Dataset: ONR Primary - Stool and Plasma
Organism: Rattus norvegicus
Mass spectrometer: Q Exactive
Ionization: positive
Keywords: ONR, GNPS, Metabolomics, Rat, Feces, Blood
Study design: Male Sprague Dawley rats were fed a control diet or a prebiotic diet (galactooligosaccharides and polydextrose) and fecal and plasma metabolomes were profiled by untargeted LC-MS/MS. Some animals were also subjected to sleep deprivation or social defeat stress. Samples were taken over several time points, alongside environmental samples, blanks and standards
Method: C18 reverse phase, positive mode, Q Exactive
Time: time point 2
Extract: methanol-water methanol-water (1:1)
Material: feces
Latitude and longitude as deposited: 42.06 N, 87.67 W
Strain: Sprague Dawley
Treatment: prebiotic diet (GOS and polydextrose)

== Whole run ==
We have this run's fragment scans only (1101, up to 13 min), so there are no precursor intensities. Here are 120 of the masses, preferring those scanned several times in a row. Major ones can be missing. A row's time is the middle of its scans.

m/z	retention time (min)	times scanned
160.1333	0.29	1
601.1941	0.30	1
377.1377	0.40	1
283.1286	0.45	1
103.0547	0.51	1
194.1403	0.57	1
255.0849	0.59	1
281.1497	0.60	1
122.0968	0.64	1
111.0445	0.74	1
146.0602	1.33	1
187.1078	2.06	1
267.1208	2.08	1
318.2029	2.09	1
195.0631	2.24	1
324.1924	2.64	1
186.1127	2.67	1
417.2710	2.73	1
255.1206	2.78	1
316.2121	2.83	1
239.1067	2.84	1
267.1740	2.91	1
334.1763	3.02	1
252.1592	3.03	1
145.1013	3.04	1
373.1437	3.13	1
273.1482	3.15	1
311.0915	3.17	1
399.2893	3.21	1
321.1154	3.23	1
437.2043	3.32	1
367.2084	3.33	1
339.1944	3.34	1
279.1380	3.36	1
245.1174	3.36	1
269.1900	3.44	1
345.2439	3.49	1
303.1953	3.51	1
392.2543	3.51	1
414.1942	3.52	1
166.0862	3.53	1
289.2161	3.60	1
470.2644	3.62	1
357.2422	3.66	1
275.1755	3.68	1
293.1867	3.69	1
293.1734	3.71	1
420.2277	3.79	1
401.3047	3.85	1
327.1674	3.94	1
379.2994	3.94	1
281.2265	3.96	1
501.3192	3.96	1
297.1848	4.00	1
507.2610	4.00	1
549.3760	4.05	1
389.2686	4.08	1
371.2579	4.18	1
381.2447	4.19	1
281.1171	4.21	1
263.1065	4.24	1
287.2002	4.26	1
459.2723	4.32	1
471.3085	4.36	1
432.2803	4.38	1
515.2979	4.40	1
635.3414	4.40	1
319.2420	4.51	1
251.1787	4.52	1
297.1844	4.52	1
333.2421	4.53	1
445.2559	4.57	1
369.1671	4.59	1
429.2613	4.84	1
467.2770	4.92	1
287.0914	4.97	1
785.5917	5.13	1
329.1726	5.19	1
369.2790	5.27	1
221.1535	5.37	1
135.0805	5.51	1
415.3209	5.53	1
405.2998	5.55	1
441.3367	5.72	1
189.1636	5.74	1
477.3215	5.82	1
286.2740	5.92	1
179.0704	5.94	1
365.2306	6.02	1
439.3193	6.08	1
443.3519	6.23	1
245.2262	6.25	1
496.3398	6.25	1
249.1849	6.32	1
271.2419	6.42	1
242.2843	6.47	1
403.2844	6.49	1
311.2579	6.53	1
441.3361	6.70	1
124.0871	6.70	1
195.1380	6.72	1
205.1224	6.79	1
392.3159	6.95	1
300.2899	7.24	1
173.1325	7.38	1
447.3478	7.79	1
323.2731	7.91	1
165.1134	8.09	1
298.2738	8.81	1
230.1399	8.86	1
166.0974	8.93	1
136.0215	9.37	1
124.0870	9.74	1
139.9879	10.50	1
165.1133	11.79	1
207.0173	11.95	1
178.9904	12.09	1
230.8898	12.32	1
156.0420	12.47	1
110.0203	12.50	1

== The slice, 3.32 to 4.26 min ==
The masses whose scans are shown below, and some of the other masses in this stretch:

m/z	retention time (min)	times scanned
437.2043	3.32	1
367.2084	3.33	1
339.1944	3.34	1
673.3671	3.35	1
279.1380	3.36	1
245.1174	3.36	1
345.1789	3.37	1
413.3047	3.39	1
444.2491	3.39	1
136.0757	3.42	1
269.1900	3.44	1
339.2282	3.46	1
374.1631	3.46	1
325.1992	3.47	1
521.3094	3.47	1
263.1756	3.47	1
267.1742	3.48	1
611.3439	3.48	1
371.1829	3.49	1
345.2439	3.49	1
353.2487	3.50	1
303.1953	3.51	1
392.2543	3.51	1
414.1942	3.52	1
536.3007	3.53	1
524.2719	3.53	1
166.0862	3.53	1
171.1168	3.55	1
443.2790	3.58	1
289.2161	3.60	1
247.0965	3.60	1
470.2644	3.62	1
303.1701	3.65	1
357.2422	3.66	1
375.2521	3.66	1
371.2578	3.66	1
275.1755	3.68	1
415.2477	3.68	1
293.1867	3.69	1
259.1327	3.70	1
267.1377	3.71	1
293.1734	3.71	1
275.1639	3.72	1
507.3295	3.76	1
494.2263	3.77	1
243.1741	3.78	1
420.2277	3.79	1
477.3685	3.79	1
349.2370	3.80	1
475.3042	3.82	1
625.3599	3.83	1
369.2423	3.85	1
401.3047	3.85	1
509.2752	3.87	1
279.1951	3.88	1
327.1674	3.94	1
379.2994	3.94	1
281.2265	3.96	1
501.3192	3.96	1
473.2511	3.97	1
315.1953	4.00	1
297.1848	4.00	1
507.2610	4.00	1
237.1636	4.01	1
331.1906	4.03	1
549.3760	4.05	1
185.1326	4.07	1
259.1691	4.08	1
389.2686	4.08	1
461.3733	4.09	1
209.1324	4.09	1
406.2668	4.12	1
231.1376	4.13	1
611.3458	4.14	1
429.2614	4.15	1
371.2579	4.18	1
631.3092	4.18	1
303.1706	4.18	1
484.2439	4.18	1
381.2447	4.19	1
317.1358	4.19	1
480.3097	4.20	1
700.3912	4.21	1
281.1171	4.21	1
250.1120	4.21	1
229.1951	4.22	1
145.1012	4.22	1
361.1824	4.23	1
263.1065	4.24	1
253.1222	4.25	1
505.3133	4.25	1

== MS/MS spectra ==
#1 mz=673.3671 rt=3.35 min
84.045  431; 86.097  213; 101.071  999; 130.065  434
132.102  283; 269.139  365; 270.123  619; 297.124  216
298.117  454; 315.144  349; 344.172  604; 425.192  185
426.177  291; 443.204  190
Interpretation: Ion C32H49N8O8+, likely [M+H]+ of C32H48N8O8; structure open. (p = 0.96). Likely class: Polypeptides.
Annotated peaks: 443.204 C21H27N6O5+; 426.177 C21H24N5O5+; 297.124 C17H17N2O3+; 270.123 C15H16N3O2+; 269.139 C14H21O5+; 132.102 C6H14NO2+; 130.065 C9H8N+; 101.071 C4H9N2O+; 86.097 C5H12N+; 84.045 C4H6NO+

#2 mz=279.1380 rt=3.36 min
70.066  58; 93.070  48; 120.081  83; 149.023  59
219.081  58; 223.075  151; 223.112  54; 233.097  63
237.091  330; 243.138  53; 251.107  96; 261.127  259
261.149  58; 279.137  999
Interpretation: Mass differences fit H2O to 261.127, C2H4 to 251.107, C3H6 to 237.091, C4H8 to 223.075. Small ions: 120.081 C8H10N+, 93.070 C7H9+, 70.066 C4H8N+. Often a marker: 120.081 (phenylalanine immonium), 70.066 (proline immonium); isomers are possible.

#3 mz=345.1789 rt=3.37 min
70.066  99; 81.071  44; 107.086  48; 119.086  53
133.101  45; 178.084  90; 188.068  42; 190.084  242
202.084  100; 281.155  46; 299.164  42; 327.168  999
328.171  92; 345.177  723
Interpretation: Small ions: 119.086 C9H11+, 70.066 C4H8N+. Candidate ion formulas, none certain: C17H26N2NaO4+ 0.13.

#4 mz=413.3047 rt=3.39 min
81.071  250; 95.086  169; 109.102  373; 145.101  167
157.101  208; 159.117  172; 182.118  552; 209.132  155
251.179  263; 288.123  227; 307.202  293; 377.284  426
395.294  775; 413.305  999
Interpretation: Ion C27H41O3+, likely [M+H-2H2O]+ of C27H44O5; structure open. (p = 0.75). Likely class: Steroids and steroid derivatives.
Annotated peaks: 413.305 C27H41O3+ precursor; 395.294 C27H39O2+; 377.284 C27H37O+; 251.179 C19H23+; 209.132 C16H17+; 159.117 C12H15+; 157.101 C12H13+; 145.101 C11H13+; 109.102 C8H13+; 95.086 C7H11+; 81.071 C6H9+

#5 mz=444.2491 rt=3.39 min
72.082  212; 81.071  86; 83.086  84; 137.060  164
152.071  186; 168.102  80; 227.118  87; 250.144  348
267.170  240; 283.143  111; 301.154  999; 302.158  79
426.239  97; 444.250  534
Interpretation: Tentative composition C24H34N3O5+. (p = 0.78).
Annotated peaks: 444.250 C24H34N3O5+ precursor; 426.239 C24H32N3O4+; 301.154 C17H21N2O3+; 283.143 C14H21NO5+•; 267.170 C14H23N2O3+; 250.144 C14H20NO3+; 227.118 C14H15N2O+; 168.102 C9H14NO2+; 152.071 C8H10NO2+; 137.060 C8H9O2+; 83.086 C6H11+; 81.071 C6H9+; 72.082 C4H10N+

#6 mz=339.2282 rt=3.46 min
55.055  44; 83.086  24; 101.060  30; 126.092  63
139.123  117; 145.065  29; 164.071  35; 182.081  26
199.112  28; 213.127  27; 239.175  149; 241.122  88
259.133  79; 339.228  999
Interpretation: Ion C18H31N2O4+, likely [M+H]+ of C18H30N2O4; structure open. This scan alone may not settle the call. (p = 0.71).
Annotated peaks: 339.228 C18H31N2O4+ precursor; 239.175 C13H23N2O2+; 213.127 C15H17O+; 182.081 C9H12NO3+; 164.071 C9H10NO2+; 145.065 C10H9O+; 139.123 C8H15N2+; 126.092 C7H12NO+; 101.060 C5H9O2+; 83.086 C6H11+; 55.055 C4H7+

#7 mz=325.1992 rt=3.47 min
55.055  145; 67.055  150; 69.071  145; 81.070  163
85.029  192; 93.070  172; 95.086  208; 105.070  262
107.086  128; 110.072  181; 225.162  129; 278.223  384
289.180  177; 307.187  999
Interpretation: Mass differences fit 2 H2O to 289.180. Small ions: 110.072 C5H8N3+, 107.086 C8H11+, 105.070 C8H9+, 95.086 C7H11+, 93.070 C7H9+, 85.029 C4H5O2+, 81.070 C6H9+. Often a marker: 110.072 (histidine immonium); isomers are possible.

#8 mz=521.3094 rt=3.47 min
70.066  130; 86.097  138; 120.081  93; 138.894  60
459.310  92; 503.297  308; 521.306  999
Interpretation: Small ions: 120.081 C8H10N+, 86.097 C5H12N+, 70.066 C4H8N+. Often a marker: 120.081 (phenylalanine immonium), 86.097 (leucine or isoleucine immonium), 70.066 (proline immonium); isomers are possible.

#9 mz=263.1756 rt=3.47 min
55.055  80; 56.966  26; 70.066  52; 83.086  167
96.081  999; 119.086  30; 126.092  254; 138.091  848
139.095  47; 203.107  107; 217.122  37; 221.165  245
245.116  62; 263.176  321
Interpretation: Tentative composition C15H23N2O2+. (p = 0.58).
Annotated peaks: 263.176 C15H23N2O2+ precursor; 221.165 C13H21N2O+; 203.107 C13H15O2+; 138.091 C8H12NO+; 126.092 C7H12NO+; 96.081 C6H10N+; 83.086 C6H11+; 70.066 C4H8N+; 55.055 C4H7+

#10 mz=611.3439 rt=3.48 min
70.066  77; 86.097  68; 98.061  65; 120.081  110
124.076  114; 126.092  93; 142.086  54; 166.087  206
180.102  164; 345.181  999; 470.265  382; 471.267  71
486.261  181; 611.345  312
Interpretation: Ion C33H47N4O7+, likely [M+H]+ of C33H46N4O7; structure open. (p = 0.86). Likely class: Tetrapyrroles and derivatives.
Annotated peaks: 611.345 C33H47N4O7+ precursor; 486.261 C26H36N3O6+; 470.265 C26H36N3O5+; 345.181 C19H25N2O4+; 180.102 C10H14NO2+; 166.087 C9H12NO2+; 142.086 C7H12NO2+; 126.092 C7H12NO+; 124.076 C7H10NO+; 120.081 C8H10N+; 98.061 C5H8NO+; 86.097 C5H12N+; 70.066 C4H8N+
Candidates for C33H46N4O7 [M+H]+, with the chance of each: 9% CCC1C(C=C2NC(Cc3[nH]c(CC4NC(=O)C(C(C)O)=C4C)c(C)c3CCC(=O)O)=C(CCC(=O)O)C2C)NC(=O)C1C; 7% CCC1C(CC2=NC(Cc3[nH]c(CC4NC(=O)C(CCO)=C4C)c(C)c3CCC(=O)O)C(CCC(=O)O)=C2C)NC(=O)C1C (in silico); 4% CCC1=C(C)C(Cc2[nH]c(Cc3[nH]c(CC4NC(=O)C(C)C4CCO)c(C)c3CCC(=O)O)c(CCC(=O)O)c2C)NC1=O (in silico); 80% something else

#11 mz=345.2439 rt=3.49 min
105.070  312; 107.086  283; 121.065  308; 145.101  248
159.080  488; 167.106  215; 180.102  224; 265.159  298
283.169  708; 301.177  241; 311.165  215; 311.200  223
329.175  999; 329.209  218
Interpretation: Tentative composition C22H33O3+. This scan alone may not settle the call. (p = 0.68).
Annotated peaks: 311.200 C21H27O2+; 283.169 C19H23O2+; 265.159 C19H21O+; 167.106 C10H15O2+; 159.080 C11H11O+; 145.101 C11H13+; 121.065 C8H9O+; 107.086 C8H11+; 105.070 C8H9+

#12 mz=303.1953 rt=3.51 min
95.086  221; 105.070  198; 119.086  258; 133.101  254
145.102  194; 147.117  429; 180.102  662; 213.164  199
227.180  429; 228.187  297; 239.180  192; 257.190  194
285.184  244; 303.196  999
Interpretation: Ion formula C19H27O3+; adduct and structure open. (p = 1.00).
Annotated peaks: 303.196 C19H27O3+ precursor; 285.184 C19H25O2+; 257.190 C18H25O+; 239.180 C18H23+; 228.187 C17H24+•; 227.180 C17H23+; 213.164 C16H21+; 147.117 C11H15+; 145.102 C11H13+; 133.101 C10H13+; 119.086 C9H11+; 105.070 C8H9+; 95.086 C7H11+

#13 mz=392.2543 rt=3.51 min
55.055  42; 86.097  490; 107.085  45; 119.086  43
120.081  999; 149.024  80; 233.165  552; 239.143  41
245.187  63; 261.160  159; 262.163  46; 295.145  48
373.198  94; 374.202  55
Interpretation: [M+H]+ of C21H33N3O4; a weak lead is Phe-Leu-Ile, CCC(C)C(NC(=O)C(CC(C)C)NC(=O)C(N)Cc1ccccc1)C(=O)O or something close to it. (p = 0.52). Likely class: Polypeptides.
Annotated peaks: 261.160 C15H21N2O2+; 233.165 C14H21N2O+; 149.024 C8H5O3+; 120.081 C8H10N+; 119.086 C9H11+; 107.085 C8H11+; 86.097 C5H12N+; 55.055 C4H7+

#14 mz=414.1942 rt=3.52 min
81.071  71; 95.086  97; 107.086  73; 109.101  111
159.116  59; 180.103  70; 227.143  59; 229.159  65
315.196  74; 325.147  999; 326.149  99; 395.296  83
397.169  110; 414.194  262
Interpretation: Mass differences fit NH3 to 397.169. Small ions: 159.116 C12H15+, 109.101 C8H13+, 107.086 C8H11+, 95.086 C7H11+, 81.071 C6H9+.

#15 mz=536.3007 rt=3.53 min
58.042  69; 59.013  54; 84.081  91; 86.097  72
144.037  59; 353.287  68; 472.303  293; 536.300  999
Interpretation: Small ions: 86.097 C5H12N+, 84.081 C5H10N+, 59.013 C2H3O2+. Often a marker: 86.097 (leucine or isoleucine immonium), 84.081 (lysine or pipecolate immonium); isomers are possible.

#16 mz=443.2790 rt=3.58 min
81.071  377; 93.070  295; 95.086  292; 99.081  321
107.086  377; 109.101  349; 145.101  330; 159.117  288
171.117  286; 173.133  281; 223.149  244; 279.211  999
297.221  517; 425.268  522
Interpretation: The ion is best explained as C27H39O5+.
Annotated peaks: 425.268 C27H37O4+; 297.221 C21H29O+; 279.211 C21H27+; 223.149 C17H19+; 173.133 C13H17+; 171.117 C13H15+; 159.117 C12H15+; 145.101 C11H13+; 109.101 C8H13+; 107.086 C8H11+; 99.081 C6H11O+; 95.086 C7H11+; 93.070 C7H9+; 81.071 C6H9+

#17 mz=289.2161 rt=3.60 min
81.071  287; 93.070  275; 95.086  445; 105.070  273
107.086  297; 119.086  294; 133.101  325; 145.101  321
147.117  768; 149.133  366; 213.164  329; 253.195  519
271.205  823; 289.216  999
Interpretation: [M+H]+ of C19H28O2. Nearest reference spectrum Dehydroepiandrosterone, CC12CCC3C(CC=C4CC(O)CCC43C)C1CCC2=O; the fit is partial, so an isomer is as likely. Could also be androstanedione (CC12CCC3C(CCC4CC(=O)CCC43C)C1CCC2=O). Class: Steroids and steroid derivatives.
Annotated peaks: 289.216 C19H29O2+ precursor; 271.205 C19H27O+; 253.195 C19H25+; 213.164 C16H21+; 149.133 C11H17+; 147.117 C11H15+; 145.101 C11H13+; 133.101 C10H13+; 119.086 C9H11+; 107.086 C8H11+; 105.070 C8H9+; 95.086 C7H11+; 93.070 C7H9+; 81.071 C6H9+

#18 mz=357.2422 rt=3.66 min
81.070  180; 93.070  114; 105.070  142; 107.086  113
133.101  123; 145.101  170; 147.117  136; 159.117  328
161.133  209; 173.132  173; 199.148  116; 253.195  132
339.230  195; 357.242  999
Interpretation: Ion formula C23H33O3+; adduct and structure open. (p = 0.99). Likely class: Steroids and steroid derivatives.
Annotated peaks: 357.242 C23H33O3+ precursor; 253.195 C19H25+; 199.148 C15H19+; 173.132 C13H17+; 161.133 C12H17+; 159.117 C12H15+; 147.117 C11H15+; 145.101 C11H13+; 133.101 C10H13+; 107.086 C8H11+; 105.070 C8H9+; 93.070 C7H9+; 81.070 C6H9+

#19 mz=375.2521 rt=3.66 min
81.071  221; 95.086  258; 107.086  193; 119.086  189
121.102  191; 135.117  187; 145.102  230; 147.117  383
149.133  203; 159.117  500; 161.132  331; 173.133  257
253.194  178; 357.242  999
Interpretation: Level 3: related to the [M+H-2H2O]+ ion of Muricholic acid, CC(CCC(=O)O)C1CCC2C3C(O)C(O)C4CC(O)CCC4(C)C3CCC12C, with +O -CH2 (+1.9793 Da). Ion formula C23H35O4+. The link is tentative.
Annotated peaks: 357.242 C23H33O3+; 173.133 C13H17+; 161.132 C12H17+; 159.117 C12H15+; 149.133 C11H17+; 147.117 C11H15+; 145.102 C11H13+; 135.117 C10H15+; 121.102 C9H13+; 119.086 C9H11+; 107.086 C8H11+; 95.086 C7H11+; 81.071 C6H9+

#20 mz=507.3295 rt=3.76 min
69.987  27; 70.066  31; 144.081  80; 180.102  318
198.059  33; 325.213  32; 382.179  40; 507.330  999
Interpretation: Small ions: 144.081 C10H10N+, 70.066 C4H8N+.

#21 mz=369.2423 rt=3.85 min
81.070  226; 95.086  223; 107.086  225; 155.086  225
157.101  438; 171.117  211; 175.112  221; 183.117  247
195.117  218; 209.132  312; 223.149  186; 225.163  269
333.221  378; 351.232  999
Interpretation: Level 3: related to the [M+H-2H2O]+ ion of 3-alpha-7-beta-12-keto, CC(CCC(=O)O)C1CCC2C3C(O)CC4CC(O)CCC4(C)C3CC(=O)C12C, with -H2 (-2.0157 Da). Ion formula C24H33O3+. The scaffold is a hypothesis.
Annotated peaks: 351.232 C24H31O2+; 333.221 C24H29O+; 225.163 C17H21+; 223.149 C17H19+; 209.132 C16H17+; 195.117 C15H15+; 183.117 C14H15+; 171.117 C13H15+; 157.101 C12H13+; 155.086 C12H11+; 107.086 C8H11+; 95.086 C7H11+

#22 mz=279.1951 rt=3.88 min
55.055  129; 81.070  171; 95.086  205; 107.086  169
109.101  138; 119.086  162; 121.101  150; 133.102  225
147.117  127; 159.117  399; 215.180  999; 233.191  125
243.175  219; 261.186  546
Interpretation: Level 3: related to the [M+H-H2O]+ ion of 12,15-dihydroxy-7-methyl-8-oxabicyclo[11.3.0]hexadeca-2,10-dien-9-one, CC1CCCC=CC2CC(O)CC2C(O)C=CC(=O)O1, with +CH4 (+16.0313 Da). That gives C17H27O3+. The scaffold is a hypothesis.
Annotated peaks: 261.186 C17H25O2+; 243.175 C17H23O+; 233.191 C16H25O+; 215.180 C16H23+; 159.117 C12H15+; 147.117 C11H15+; 133.102 C10H13+; 121.101 C9H13+; 119.086 C9H11+; 109.101 C8H13+; 107.086 C8H11+; 95.086 C7H11+; 81.070 C6H9+

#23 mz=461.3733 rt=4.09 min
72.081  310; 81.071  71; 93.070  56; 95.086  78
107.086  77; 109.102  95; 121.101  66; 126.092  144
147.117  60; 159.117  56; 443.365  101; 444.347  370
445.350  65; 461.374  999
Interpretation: Ion C28H49N2O3+, likely [M+H]+ of C28H48N2O3; structure open. (p = 0.86).
Annotated peaks: 461.374 C28H49N2O3+ precursor; 444.347 C28H46NO3+; 443.365 C28H47N2O2+; 159.117 C12H15+; 147.117 C11H15+; 126.092 C7H12NO+; 121.101 C9H13+; 109.102 C8H13+; 107.086 C8H11+; 95.086 C7H11+; 93.070 C7H9+; 81.071 C6H9+; 72.081 C4H10N+
Candidates for C28H48N2O3 [M+H]+, with the chance of each: 13% CC(=CCC(=O)NCCCCN)C1CCC2C3C(O)CC4CC(O)CCC4(C)C3CCC12C (in silico); 87% something else

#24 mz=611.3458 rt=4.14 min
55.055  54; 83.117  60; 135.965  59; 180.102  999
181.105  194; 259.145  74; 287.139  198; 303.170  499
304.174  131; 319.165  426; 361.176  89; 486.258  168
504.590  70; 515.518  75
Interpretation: Ion C33H47N4O7+, likely [M+H]+ of C33H46N4O7; structure open. This scan alone may not settle the call. (p = 0.77).
Annotated peaks: 361.176 C19H25N2O5+; 319.165 C17H23N2O4+; 303.170 C17H23N2O3+; 287.139 C16H19N2O3+; 259.145 C15H19N2O2+; 180.102 C10H14NO2+; 55.055 C4H7+

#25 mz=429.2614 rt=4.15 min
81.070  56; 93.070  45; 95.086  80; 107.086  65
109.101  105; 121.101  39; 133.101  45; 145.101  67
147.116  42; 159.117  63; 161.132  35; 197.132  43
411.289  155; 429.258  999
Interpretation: Small ions: 159.117 C12H15+, 145.101 C11H13+, 121.101 C9H13+, 109.101 C8H13+, 107.086 C8H11+, 95.086 C7H11+, 93.070 C7H9+, 81.070 C6H9+.

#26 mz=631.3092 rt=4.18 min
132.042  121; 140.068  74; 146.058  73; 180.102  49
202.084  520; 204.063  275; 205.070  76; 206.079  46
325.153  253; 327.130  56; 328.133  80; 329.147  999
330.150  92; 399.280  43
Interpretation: Tentative composition C33H44N4NaO7+. (p = 0.51).
Annotated peaks: 399.280 C28H35N2+; 328.133 C22H18NO2+; 327.130 C13H19N4O6+; 325.153 C17H22N2NaO3+; 206.079 C9H13NNaO3+; 204.063 C9H11NNaO3+; 202.084 C10H13NNaO2+; 180.102 C10H14NO2+; 146.058 C7H9NNaO+; 140.068 C5H11NNaO2+; 132.042 C6H7NNaO+
Candidates for C33H44N4O7 [M+Na]+, with the chance of each: 25% CCC1=C(C)C(Cc2[nH]c(Cc3[nH]c(CC4NC(=O)C(C)=C4CCO)c(C)c3CCC(=O)O)c(CCC(=O)O)c2C)NC1=O; 75% something else

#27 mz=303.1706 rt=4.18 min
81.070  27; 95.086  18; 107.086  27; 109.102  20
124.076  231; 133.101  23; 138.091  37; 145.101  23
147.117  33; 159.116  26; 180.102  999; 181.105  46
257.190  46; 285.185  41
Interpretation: Tentative composition C17H23N2O3+. (p = 0.53).
Annotated peaks: 180.102 C10H14NO2+; 124.076 C7H10NO+

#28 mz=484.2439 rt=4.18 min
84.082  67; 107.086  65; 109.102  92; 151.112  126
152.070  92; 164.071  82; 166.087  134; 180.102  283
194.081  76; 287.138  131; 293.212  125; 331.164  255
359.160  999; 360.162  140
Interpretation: Ion C26H34N3O6+, likely [M+H]+ of C26H33N3O6; structure open. (p = 0.89). Likely class: Tetrapyrroles and derivatives.
Annotated peaks: 359.160 C19H23N2O5+; 331.164 C18H23N2O4+; 293.212 C18H29O3+; 287.138 C16H19N2O3+; 194.081 C10H12NO3+; 180.102 C10H14NO2+; 166.087 C9H12NO2+; 164.071 C9H10NO2+; 152.070 C8H10NO2+; 151.112 C10H15O+; 109.102 C8H13+; 107.086 C8H11+; 84.082 C5H10N+

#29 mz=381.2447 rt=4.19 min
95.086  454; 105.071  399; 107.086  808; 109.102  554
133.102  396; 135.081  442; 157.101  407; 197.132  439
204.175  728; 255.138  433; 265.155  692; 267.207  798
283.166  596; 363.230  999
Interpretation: Small ions: 157.101 C12H13+, 135.081 C9H11O+, 133.102 C10H13+, 109.102 C8H13+, 107.086 C8H11+, 105.071 C8H9+, 95.086 C7H11+.

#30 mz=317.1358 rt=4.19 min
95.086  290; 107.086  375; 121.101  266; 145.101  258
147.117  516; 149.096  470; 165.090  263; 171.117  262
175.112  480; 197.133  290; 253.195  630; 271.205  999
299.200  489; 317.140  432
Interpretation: Ion C16H22NaO5+, likely [M+Na]+ of C16H22O5; structure open. (p = 0.72).
Annotated peaks: 197.133 C15H17+; 175.112 C12H15O+; 171.117 C13H15+; 165.090 C10H13O2+; 149.096 C10H13O+; 147.117 C11H15+; 145.101 C11H13+; 121.101 C9H13+; 107.086 C8H11+; 95.086 C7H11+

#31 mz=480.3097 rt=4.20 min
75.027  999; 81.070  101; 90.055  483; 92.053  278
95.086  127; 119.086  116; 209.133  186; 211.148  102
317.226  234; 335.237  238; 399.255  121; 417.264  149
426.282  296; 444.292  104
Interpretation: Small ions: 119.086 C9H11+, 95.086 C7H11+, 90.055 C3H8NO2+, 81.070 C6H9+.

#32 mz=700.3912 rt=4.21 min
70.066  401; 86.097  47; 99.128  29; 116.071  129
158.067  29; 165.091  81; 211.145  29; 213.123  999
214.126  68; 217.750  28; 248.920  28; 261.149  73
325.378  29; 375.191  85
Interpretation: Small ions: 116.071 C5H10NO2+, 70.066 C4H8N+. Often a marker: 70.066 (proline immonium); isomers are possible.

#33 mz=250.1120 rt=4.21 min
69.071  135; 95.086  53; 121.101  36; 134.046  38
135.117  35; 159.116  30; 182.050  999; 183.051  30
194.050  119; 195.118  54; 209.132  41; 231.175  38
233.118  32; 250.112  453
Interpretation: Tentatively N-(3-methylbut-2-enyl)-2-methylsulfanyl-7H-purin-6-amine, CSc1nc(NCC=C(C)C)c2[nH]cnc2n1 (C11H15N5S, [M+H]+). (p = 0.59).
Annotated peaks: 250.112 C11H16N5S+ precursor; 194.050 C7H8N5S+; 182.050 C6H8N5S+; 95.086 C7H11+; 69.071 C5H9+
Candidates for C11H15N5S [M+H]+, with the chance of each: 59% N-(3-methylbut-2-enyl)-2-methylsulfanyl-7H-purin-6-amine, CSc1nc(NCC=C(C)C)c2[nH]cnc2n1; 41% something else

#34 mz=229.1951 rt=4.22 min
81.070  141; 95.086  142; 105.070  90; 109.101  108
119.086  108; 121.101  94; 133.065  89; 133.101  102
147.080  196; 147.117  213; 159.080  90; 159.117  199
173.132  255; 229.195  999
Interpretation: Mass differences fit C4H8 to 173.132. Small ions: 173.132 C13H17+, 159.117 C12H15+, 147.117 C11H15+, 133.101 C10H13+, 121.101 C9H13+, 119.086 C9H11+, 109.101 C8H13+, 105.070 C8H9+, 95.086 C7H11+, 81.070 C6H9+.

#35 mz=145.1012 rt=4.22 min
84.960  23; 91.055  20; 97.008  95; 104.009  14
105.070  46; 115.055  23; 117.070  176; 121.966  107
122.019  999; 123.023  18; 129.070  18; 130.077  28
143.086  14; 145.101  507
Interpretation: Ion formula C11H13+; adduct and structure open. Much of the strong signal is not assigned to this ion.

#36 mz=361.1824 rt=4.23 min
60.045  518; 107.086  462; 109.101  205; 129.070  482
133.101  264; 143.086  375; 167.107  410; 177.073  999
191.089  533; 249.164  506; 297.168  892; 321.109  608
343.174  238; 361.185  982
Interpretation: Mass differences fit CH2O2 + H2O to 297.168. Small ions: 143.086 C11H11+, 133.101 C10H13+, 129.070 C10H9+, 109.101 C8H13+, 107.086 C8H11+.

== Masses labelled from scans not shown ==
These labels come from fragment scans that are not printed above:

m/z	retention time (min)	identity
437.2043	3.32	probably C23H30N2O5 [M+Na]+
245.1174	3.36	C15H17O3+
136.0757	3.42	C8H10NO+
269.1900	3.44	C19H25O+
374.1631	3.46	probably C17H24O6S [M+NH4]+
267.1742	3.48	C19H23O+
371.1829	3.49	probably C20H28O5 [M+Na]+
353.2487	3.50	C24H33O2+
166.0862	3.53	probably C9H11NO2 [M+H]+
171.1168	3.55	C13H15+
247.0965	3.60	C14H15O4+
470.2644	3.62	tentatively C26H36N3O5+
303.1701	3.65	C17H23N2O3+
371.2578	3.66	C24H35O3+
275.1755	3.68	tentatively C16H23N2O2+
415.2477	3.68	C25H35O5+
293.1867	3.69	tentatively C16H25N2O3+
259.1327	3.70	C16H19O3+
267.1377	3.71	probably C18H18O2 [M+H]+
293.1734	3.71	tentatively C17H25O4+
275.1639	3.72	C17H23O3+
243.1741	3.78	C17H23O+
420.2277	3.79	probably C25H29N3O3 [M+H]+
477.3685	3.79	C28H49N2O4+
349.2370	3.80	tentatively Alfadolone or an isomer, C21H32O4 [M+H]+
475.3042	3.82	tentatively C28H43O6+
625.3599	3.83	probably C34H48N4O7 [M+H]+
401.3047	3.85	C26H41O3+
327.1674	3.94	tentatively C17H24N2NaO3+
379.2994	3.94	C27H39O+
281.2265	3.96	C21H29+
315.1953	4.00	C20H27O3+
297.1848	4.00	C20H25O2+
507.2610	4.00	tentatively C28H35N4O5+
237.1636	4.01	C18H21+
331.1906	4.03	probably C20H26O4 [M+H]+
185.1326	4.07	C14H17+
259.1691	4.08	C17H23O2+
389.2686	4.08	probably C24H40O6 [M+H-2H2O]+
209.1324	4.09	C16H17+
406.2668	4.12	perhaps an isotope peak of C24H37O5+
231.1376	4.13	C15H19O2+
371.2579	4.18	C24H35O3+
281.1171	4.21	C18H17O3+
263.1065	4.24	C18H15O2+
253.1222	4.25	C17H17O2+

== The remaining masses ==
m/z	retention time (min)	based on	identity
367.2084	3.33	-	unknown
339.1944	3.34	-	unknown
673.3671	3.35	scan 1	probably C32H48N8O8 [M+H]+
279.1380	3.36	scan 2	unknown
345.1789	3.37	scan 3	unknown
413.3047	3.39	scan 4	probably C27H44O5 [M+H-2H2O]+
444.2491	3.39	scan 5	tentatively C24H34N3O5+
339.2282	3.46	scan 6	probably C18H30N2O4 [M+H]+
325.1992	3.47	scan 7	unknown
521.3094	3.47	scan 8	unknown
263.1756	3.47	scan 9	tentatively C15H23N2O2+
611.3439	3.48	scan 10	probably C33H46N4O7 [M+H]+
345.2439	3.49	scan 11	tentatively C22H33O3+
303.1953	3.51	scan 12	C19H27O3+
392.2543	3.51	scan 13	tentatively Phe-Leu-Ile or an isomer, C21H33N3O4 [M+H]+
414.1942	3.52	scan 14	unknown
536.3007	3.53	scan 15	unknown
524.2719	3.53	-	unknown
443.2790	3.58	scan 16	C27H39O5+
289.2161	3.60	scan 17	tentatively Dehydroepiandrosterone or an isomer, C19H28O2 [M+H]+
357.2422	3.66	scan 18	C23H33O3+
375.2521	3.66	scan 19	C23H35O4+
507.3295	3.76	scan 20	unknown
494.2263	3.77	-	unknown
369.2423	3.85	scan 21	C24H33O3+
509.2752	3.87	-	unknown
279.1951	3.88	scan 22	C17H27O3+
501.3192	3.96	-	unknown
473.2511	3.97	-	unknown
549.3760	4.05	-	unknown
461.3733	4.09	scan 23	probably C28H48N2O3 [M+H]+
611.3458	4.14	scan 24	probably C33H46N4O7 [M+H]+
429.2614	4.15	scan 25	unknown
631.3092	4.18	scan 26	tentatively C33H44N4NaO7+
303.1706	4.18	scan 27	tentatively C17H23N2O3+
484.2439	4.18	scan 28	probably C26H33N3O6 [M+H]+
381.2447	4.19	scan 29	unknown
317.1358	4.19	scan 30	probably C16H22O5 [M+Na]+
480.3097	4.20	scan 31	unknown
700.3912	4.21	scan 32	unknown
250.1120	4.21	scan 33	tentatively N-(3-methylbut-2-enyl)-2-methylsulfanyl-7H-purin-6-amine, C11H15N5S [M+H]+
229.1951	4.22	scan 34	unknown
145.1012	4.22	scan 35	probably C11H13+ (the spectrum may be mixed)
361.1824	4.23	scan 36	unknown
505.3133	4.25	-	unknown